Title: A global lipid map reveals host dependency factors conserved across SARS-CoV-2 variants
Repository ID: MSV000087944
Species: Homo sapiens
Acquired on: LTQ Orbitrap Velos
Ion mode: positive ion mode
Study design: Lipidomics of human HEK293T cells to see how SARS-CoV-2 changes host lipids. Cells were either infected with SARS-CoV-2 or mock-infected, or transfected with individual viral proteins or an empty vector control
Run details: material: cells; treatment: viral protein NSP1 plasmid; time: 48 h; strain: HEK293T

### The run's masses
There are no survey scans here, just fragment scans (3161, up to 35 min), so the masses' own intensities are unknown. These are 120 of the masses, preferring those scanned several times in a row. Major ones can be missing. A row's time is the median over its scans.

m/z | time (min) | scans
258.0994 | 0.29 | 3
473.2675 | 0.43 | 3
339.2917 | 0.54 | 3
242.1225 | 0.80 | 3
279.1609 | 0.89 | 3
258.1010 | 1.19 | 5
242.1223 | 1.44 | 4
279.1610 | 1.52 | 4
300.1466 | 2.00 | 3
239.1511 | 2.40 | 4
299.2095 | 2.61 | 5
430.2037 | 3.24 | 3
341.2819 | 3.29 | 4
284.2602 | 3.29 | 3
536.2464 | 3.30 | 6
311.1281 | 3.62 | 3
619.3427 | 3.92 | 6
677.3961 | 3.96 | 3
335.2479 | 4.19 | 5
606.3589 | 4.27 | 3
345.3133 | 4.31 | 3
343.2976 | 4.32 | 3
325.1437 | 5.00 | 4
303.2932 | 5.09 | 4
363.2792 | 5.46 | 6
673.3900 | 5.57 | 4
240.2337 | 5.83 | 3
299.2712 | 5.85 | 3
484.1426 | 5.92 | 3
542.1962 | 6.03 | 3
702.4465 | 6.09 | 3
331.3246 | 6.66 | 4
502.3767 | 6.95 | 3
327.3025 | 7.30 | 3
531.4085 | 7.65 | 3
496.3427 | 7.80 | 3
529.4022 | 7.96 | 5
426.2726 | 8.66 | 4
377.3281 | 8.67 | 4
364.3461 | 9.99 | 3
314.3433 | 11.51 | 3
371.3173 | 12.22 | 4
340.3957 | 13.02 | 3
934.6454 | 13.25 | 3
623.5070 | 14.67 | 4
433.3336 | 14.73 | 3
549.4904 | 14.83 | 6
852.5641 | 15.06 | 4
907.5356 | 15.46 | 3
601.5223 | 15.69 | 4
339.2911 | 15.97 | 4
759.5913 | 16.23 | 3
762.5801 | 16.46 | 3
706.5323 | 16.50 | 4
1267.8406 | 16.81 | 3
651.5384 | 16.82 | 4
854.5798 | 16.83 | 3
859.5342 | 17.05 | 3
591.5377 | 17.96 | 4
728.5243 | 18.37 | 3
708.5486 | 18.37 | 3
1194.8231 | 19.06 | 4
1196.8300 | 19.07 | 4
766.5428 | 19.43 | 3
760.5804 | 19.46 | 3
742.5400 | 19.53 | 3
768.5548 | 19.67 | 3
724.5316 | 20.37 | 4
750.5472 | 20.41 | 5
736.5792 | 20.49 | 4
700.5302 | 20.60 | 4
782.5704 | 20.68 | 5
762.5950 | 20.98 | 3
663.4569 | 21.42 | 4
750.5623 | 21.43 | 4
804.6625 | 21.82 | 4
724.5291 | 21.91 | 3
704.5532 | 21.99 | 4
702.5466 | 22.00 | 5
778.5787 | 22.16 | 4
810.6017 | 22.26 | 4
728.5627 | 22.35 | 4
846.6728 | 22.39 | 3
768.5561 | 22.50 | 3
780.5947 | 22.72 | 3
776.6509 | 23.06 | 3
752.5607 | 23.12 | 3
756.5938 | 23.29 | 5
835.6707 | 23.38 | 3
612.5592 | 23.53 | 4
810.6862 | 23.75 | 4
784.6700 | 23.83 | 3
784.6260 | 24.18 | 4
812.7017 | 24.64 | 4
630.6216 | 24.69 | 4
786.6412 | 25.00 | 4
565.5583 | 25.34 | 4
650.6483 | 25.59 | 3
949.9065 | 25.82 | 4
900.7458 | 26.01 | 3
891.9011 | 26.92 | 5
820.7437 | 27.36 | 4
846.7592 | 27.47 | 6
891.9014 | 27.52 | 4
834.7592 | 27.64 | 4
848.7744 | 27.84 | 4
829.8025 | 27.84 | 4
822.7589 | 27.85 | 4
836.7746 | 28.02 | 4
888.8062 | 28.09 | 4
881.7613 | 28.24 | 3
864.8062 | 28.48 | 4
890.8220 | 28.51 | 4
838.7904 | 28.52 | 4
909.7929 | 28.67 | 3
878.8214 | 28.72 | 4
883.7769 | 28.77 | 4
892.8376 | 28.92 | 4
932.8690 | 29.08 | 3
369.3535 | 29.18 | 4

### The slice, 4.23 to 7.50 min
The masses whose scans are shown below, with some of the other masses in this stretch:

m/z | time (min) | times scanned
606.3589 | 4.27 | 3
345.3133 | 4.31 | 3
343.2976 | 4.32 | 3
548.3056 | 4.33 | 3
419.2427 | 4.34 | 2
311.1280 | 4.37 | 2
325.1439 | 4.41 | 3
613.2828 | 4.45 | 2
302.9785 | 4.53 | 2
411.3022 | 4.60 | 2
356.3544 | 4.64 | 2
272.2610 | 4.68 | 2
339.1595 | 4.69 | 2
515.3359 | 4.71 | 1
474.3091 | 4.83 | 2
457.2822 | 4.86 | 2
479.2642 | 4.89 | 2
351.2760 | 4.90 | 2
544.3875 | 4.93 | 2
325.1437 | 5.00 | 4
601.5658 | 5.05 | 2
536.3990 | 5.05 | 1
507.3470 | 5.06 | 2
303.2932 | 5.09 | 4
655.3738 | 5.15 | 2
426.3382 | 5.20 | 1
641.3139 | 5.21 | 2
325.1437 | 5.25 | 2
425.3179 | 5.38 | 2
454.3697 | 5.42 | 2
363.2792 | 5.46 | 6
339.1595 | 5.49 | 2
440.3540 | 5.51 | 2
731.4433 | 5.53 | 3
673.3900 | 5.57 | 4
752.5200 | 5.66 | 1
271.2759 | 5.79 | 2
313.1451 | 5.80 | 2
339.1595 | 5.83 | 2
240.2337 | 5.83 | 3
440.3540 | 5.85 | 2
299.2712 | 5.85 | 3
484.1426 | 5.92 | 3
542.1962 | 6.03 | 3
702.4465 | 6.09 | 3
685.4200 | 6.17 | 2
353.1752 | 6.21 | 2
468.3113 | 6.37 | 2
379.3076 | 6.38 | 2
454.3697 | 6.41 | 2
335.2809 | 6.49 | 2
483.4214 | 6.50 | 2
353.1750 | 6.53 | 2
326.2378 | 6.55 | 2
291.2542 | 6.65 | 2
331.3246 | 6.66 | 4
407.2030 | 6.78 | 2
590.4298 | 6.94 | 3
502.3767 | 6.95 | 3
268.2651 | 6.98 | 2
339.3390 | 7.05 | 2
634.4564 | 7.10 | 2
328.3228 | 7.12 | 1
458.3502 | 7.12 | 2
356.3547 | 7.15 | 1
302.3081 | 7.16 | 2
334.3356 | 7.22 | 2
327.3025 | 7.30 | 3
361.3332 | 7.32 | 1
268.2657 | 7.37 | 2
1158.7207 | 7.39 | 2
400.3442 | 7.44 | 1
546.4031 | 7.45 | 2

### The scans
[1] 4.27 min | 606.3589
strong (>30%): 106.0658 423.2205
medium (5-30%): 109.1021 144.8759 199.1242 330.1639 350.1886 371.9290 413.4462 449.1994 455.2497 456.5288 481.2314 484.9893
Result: Fragments with one fitting formula: 109.1021 C8H13+, 106.0658 C7H8N+.

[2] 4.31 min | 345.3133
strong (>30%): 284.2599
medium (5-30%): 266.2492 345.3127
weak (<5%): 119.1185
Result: Tentative composition C19H41N2O3+.
Annotated peaks:
- 266.2492 C17H32NO+
- 284.2599 C17H34NO2+ (loss of C2H7NO)
- 345.3127 C19H41N2O3+ precursor

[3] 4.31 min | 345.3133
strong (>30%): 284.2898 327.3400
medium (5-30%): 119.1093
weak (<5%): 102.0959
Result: Tentative composition C19H41N2O3+. This scan alone may not settle the call. Some main peaks are unassigned, so the spectrum may be mixed.

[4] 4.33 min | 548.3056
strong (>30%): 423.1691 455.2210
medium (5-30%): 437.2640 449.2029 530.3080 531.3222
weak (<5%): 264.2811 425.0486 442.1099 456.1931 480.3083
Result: The ion is C34H38N5O2+. This scan alone may not settle the call.

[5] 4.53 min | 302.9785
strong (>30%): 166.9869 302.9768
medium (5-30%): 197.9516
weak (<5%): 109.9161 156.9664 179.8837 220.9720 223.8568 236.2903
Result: Formula candidates: C9H8ClN4O2S2+ 0.27.

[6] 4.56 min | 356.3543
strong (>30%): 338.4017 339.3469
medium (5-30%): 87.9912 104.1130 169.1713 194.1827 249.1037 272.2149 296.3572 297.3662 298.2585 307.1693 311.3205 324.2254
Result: Tentative composition C22H46NO2+. Some main peaks are unassigned, so the spectrum may be mixed.

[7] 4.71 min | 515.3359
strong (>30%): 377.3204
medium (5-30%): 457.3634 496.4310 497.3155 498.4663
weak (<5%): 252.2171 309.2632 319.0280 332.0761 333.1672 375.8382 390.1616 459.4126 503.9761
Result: Tentative composition C26H47N2O8+. Another ion of the same compound would help confirm this.

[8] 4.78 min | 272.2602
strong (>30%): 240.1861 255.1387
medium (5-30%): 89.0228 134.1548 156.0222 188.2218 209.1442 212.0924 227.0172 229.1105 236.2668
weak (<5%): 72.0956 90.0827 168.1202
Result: Tentative composition C16H34NO2+. Some main peaks are unassigned, so the spectrum may be mixed.

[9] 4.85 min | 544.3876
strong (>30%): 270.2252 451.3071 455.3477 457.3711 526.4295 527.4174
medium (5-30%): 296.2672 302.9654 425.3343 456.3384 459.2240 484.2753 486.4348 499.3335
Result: Tentative composition C29H54NO8+. This scan alone may not settle the call. Some main peaks are unassigned, so the spectrum may be mixed.

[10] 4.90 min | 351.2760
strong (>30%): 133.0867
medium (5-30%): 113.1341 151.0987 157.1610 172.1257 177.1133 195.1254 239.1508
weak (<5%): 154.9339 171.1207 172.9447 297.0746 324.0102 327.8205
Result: C18H39O6+; most likely C18H38O6 as [M+H]+. No structure assigned. This scan alone may not settle the call.
Annotated peaks:
- 113.1341 C8H17+
- 133.0867 C6H13O3+
- 177.1133 C8H17O4+ (loss of C10H22O2)
- 239.1508 C10H23O6+ (loss of C8H16)
Structure candidates for C18H38O6 [M+H]+, most likely first:
- 29% 3,6,9,12,15-Pentaoxatricosan-1-ol, CCCCCCCCOCCOCCOCCOCCOCCO
- 4% CCCCC(CCC)OCCOCCOCCOCCOCCO
- 67% something else

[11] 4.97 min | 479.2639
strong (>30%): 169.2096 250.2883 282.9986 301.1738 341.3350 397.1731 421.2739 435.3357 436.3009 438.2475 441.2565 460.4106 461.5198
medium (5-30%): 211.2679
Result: Tentative composition C24H40NaO8+. Another ion of the same compound would help confirm this.

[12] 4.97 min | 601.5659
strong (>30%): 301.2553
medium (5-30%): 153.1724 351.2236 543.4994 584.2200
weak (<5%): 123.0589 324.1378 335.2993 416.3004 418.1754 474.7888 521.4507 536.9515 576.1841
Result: Tentative composition C34H73N4O4+. Another ion of the same compound would help confirm this.
Annotated peaks:
- 301.2553 C21H33O+

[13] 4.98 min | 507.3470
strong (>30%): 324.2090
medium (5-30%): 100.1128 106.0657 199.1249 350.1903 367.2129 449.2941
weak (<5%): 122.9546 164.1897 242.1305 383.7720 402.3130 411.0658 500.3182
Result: Tentative composition C29H43N6O2+. Class: Benzene and substituted derivatives.
Annotated peaks:
- 100.1128 C6H14N+
- 106.0657 C7H8N+
- 199.1249 C13H15N2+
- 324.2090 C20H26N3O+ (loss of C9H17N3O)
- 449.2941 C27H37N4O2+ (loss of C2H6N2)

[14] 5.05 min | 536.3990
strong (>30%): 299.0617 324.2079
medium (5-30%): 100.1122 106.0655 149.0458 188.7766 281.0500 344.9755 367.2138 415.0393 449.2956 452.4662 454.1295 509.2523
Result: Fragments with one fitting formula: 149.0458 C5H9O5+, 106.0655 C7H8N+, 100.1122 C6H14N+.

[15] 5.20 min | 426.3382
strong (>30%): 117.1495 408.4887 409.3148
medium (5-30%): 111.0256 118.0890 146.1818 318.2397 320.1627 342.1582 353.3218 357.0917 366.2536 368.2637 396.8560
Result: Tentative composition C28H44NO2+. Some main peaks are unassigned, so the spectrum may be mixed.

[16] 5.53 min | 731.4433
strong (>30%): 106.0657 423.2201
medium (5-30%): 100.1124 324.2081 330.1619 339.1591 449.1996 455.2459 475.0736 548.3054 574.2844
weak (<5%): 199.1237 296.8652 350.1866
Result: Fragments with one fitting formula: 106.0657 C7H8N+, 100.1124 C6H14N+.

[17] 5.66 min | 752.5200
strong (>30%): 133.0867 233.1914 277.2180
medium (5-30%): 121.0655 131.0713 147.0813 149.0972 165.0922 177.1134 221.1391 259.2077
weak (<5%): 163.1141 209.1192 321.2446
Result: C38H74NO13+; most likely C38H70O13 as [M+NH4]+. No structure assigned.
Annotated peaks:
- 121.0655 C8H9O+
- 131.0713 C6H11O3+
- 133.0867 C6H13O3+
- 147.0813 C10H11O+
- 149.0972 C10H13O+
- 165.0922 C10H13O2+
- 177.1134 C8H17O4+
- 209.1192 C12H17O3+
- 221.1391 C10H21O5+
- 233.1914 C16H25O+
- 259.2077 C18H27O+
- 277.2180 C18H29O2+
- 321.2446 C20H33O3+
Structure candidates for C38H70O13 [M+NH4]+, most likely first:
- 48% CC(C)(C)CC(C)(C)c1ccc(OCCOCCOCCOCCOCCOCCOCCOCCOCCOCCOCCOCCO)cc1
- 12% CCCCCCCCc1ccc(OCCOCCOCCOCCOCCOCCOCCOCCOCCOCCOCCOCCO)cc1
- 40% something else

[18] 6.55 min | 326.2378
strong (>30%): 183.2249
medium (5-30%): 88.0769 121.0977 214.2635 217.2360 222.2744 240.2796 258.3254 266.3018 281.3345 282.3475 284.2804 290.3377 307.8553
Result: Fragments with one fitting formula: 121.0977 C4H13N2O2+.

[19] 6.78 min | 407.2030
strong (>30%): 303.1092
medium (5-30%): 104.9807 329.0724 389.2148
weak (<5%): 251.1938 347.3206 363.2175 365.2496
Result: The ion is C29H27O2+. This scan alone may not settle the call. Some main peaks are unassigned, so the spectrum may be mixed.

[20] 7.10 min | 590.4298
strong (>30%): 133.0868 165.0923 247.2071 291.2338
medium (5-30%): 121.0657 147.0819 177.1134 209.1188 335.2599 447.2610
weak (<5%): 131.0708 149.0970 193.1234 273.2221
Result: [M+NH4]+ of C31H56O9; a weak lead is CCCCCCCCCc1ccc(OCCOCCOCCOCCOCCOCCOCCOCCO)cc1 or something close to it.
Annotated peaks:
- 121.0657 C8H9O+
- 131.0708 C6H11O3+
- 147.0819 C10H11O+
- 149.0970 C10H13O+
- 165.0923 C10H13O2+
- 193.1234 C12H17O2+
- 209.1188 C12H17O3+
- 247.2071 C17H27O+
- 273.2221 C19H29O+
- 291.2338 C19H31O2+
- 447.2610 C22H39O9+ (loss of C9H21N)
Structure candidates for C31H56O9 [M+NH4]+, most likely first:
- 32% CCCCCCCCCc1ccc(OCCOCCOCCOCCOCCOCCOCCOCCO)cc1
- 6% CCCCCCC(C)(C)c1ccc(OCCOCCOCCOCCOCCOCCOCCOCCO)cc1
- 4% CCC(C)CCC(CC)c1ccc(OCCOCCOCCOCCOCCOCCOCCOCCO)cc1
- 4% CCCCC(CCCC)c1ccc(OCCOCCOCCOCCOCCOCCOCCOCCO)cc1
- 3% CCCCCC(C)(CC)c1ccc(OCCOCCOCCOCCOCCOCCOCCOCCO)cc1
- 51% something else

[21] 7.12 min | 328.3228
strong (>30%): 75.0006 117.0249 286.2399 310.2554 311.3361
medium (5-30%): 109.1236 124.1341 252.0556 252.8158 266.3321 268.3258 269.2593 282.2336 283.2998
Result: Tentative composition C20H42NO2+. Some main peaks are unassigned, so the spectrum may be mixed.

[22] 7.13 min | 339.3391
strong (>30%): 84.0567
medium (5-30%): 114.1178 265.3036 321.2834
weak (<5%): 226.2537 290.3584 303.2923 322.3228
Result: Tentative composition C21H43N2O+. This scan alone may not settle the call.

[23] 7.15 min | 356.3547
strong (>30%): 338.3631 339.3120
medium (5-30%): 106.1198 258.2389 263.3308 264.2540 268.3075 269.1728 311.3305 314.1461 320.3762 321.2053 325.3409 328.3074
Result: Tentative composition C22H46NO2+. This scan alone may not settle the call. Some main peaks are unassigned, so the spectrum may be mixed.

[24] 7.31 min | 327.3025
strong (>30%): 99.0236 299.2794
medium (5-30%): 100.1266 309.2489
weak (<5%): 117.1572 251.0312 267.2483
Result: The ion is C19H39N2O2+. This scan alone may not settle the call.

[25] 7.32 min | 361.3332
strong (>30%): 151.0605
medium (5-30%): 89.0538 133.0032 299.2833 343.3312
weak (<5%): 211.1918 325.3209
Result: The ion is C21H45O4+. This scan alone may not settle the call. Some main peaks are unassigned, so the spectrum may be mixed.

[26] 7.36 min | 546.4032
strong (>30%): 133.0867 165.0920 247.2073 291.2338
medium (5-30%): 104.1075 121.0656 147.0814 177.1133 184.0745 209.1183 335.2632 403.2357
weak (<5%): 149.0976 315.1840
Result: [M+NH4]+ of C29H52O8; a weak lead is CCCCCCCCCc1ccc(OCCOCCOCCOCCOCCOCCOCCO)cc1 or something close to it.
Annotated peaks:
- 121.0656 C8H9O+
- 147.0814 C10H11O+
- 149.0976 C10H13O+
- 165.0920 C10H13O2+
- 209.1183 C12H17O3+
- 247.2073 C17H27O+
- 291.2338 C19H31O2+
- 403.2357 C20H35O8+ (loss of C9H21N)
Structure candidates for C29H52O8 [M+NH4]+, most likely first:
- 21% CCCCCCCCCc1ccc(OCCOCCOCCOCCOCCOCCOCCO)cc1
- 17% CCCCCCC(C)(C)c1ccc(OCCOCCOCCOCCOCCOCCOCCO)cc1
- 62% something else

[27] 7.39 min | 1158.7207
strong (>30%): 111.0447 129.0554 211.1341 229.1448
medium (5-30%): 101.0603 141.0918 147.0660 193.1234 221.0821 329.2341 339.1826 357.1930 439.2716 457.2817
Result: Tentative composition C60H104NO20+.
Annotated peaks:
- 101.0603 C5H9O2+
- 111.0447 C6H7O2+
- 129.0554 C6H9O3+
- 141.0918 C8H13O2+
- 147.0660 C6H11O4+
- 193.1234 C12H17O2+
- 211.1341 C12H19O3+
- 221.0821 C12H13O4+
- 229.1448 C12H21O4+
- 329.2341 C18H33O5+
- 339.1826 C18H27O6+
- 357.1930 C18H29O7+
- 439.2716 C24H39O7+
- 457.2817 C24H41O8+

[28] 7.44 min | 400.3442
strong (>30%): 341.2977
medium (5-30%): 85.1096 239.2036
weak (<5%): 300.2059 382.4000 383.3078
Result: Tentative composition C23H46NO4+. This scan alone may not settle the call. Some main peaks are unassigned, so the spectrum may be mixed.

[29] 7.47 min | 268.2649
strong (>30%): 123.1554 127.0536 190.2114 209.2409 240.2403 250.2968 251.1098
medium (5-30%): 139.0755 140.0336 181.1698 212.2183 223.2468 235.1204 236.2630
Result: Tentative composition C17H34NO+. This scan alone may not settle the call. Some main peaks are unassigned, so the spectrum may be mixed.

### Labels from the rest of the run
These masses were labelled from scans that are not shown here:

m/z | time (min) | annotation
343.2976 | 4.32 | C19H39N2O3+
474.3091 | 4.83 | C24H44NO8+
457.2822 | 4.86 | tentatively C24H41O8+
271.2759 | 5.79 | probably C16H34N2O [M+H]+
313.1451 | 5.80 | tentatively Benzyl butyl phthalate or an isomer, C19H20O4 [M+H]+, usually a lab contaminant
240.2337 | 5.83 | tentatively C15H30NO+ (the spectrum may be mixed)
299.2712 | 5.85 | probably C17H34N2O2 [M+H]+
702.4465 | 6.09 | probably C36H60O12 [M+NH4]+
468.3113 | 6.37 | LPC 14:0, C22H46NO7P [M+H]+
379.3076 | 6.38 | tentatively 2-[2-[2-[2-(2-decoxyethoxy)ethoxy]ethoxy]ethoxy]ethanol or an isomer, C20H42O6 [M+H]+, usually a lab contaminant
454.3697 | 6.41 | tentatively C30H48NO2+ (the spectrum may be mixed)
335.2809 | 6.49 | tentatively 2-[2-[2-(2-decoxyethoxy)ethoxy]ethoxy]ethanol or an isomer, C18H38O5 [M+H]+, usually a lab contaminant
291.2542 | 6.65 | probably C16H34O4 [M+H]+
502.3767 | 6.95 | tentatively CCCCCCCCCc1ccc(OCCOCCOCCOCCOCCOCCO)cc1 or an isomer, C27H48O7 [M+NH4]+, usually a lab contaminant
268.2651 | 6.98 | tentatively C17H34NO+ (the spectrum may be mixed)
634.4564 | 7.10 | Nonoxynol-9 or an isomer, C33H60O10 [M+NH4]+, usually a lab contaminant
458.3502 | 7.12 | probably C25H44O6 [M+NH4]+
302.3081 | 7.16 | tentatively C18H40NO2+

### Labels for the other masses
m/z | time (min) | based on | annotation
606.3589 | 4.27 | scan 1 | unknown
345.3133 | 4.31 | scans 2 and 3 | tentatively C19H41N2O3+
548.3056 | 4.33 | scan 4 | probably C34H38N5O2+
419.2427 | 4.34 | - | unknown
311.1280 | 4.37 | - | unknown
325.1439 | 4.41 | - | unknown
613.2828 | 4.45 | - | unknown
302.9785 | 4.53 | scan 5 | unknown
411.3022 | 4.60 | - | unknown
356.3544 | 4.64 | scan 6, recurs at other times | tentatively C22H46NO2+ (the spectrum may be mixed) (perhaps background, or a peak's tail)
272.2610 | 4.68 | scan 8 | tentatively C16H34NO2+ (the spectrum may be mixed)
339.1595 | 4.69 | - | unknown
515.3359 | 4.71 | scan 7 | tentatively C26H47N2O8+
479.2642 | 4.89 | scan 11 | tentatively C24H40NaO8+
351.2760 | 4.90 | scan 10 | probably C18H38O6 [M+H]+
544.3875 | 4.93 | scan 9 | tentatively C29H54NO8+ (the spectrum may be mixed)
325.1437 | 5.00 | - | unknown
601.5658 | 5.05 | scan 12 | tentatively C34H73N4O4+
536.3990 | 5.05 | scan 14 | unknown
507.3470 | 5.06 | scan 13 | tentatively C29H43N6O2+
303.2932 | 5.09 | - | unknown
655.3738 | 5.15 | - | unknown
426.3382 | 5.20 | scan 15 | tentatively C28H44NO2+ (the spectrum may be mixed)
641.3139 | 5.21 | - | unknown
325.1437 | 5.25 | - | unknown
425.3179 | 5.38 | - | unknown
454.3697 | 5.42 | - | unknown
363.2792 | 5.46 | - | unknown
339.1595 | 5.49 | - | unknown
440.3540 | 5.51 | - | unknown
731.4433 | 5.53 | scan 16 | unknown
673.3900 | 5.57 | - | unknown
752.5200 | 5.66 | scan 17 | probably C38H70O13 [M+NH4]+, in a PEG-type series, so probably a contaminant
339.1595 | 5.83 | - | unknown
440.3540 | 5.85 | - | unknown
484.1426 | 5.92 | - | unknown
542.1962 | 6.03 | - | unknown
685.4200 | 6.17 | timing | probably [M+H]+ of the molecule that gives 702.4465 (C36H60O12)
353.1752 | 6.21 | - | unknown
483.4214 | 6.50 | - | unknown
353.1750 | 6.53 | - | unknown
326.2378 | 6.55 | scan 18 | unknown
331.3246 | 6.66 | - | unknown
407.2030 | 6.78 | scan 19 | probably C29H27O2+ (the spectrum may be mixed)
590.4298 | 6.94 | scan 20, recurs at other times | tentatively CCCCCCCCCc1ccc(OCCOCCOCCOCCOCCOCCOCCOCCO)cc1 or an isomer, C31H56O9 [M+NH4]+, usually a lab contaminant (perhaps background, or a peak's tail)
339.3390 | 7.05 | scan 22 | tentatively C21H43N2O+
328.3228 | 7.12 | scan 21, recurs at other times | tentatively C20H42NO2+ (the spectrum may be mixed) (perhaps background, or a peak's tail)
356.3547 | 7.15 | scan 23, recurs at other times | tentatively C22H46NO2+ (the spectrum may be mixed) (perhaps background, or a peak's tail)
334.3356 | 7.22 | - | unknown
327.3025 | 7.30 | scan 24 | probably C19H39N2O2+
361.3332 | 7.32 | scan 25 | probably C21H45O4+ (the spectrum may be mixed)
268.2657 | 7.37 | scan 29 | tentatively C17H34NO+ (the spectrum may be mixed)
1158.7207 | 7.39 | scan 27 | tentatively C60H104NO20+
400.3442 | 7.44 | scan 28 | tentatively C23H46NO4+ (the spectrum may be mixed)
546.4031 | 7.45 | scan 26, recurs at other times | tentatively CCCCCCCCCc1ccc(OCCOCCOCCOCCOCCOCCOCCO)cc1 or an isomer, C29H52O8 [M+NH4]+, usually a lab contaminant (perhaps background, or a peak's tail)

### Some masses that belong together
- At 6.09 min, 2 masses probably come from one molecule, C36H60O12: 702.4465 [M+NH4]+ and 685.4200 [M+H]+.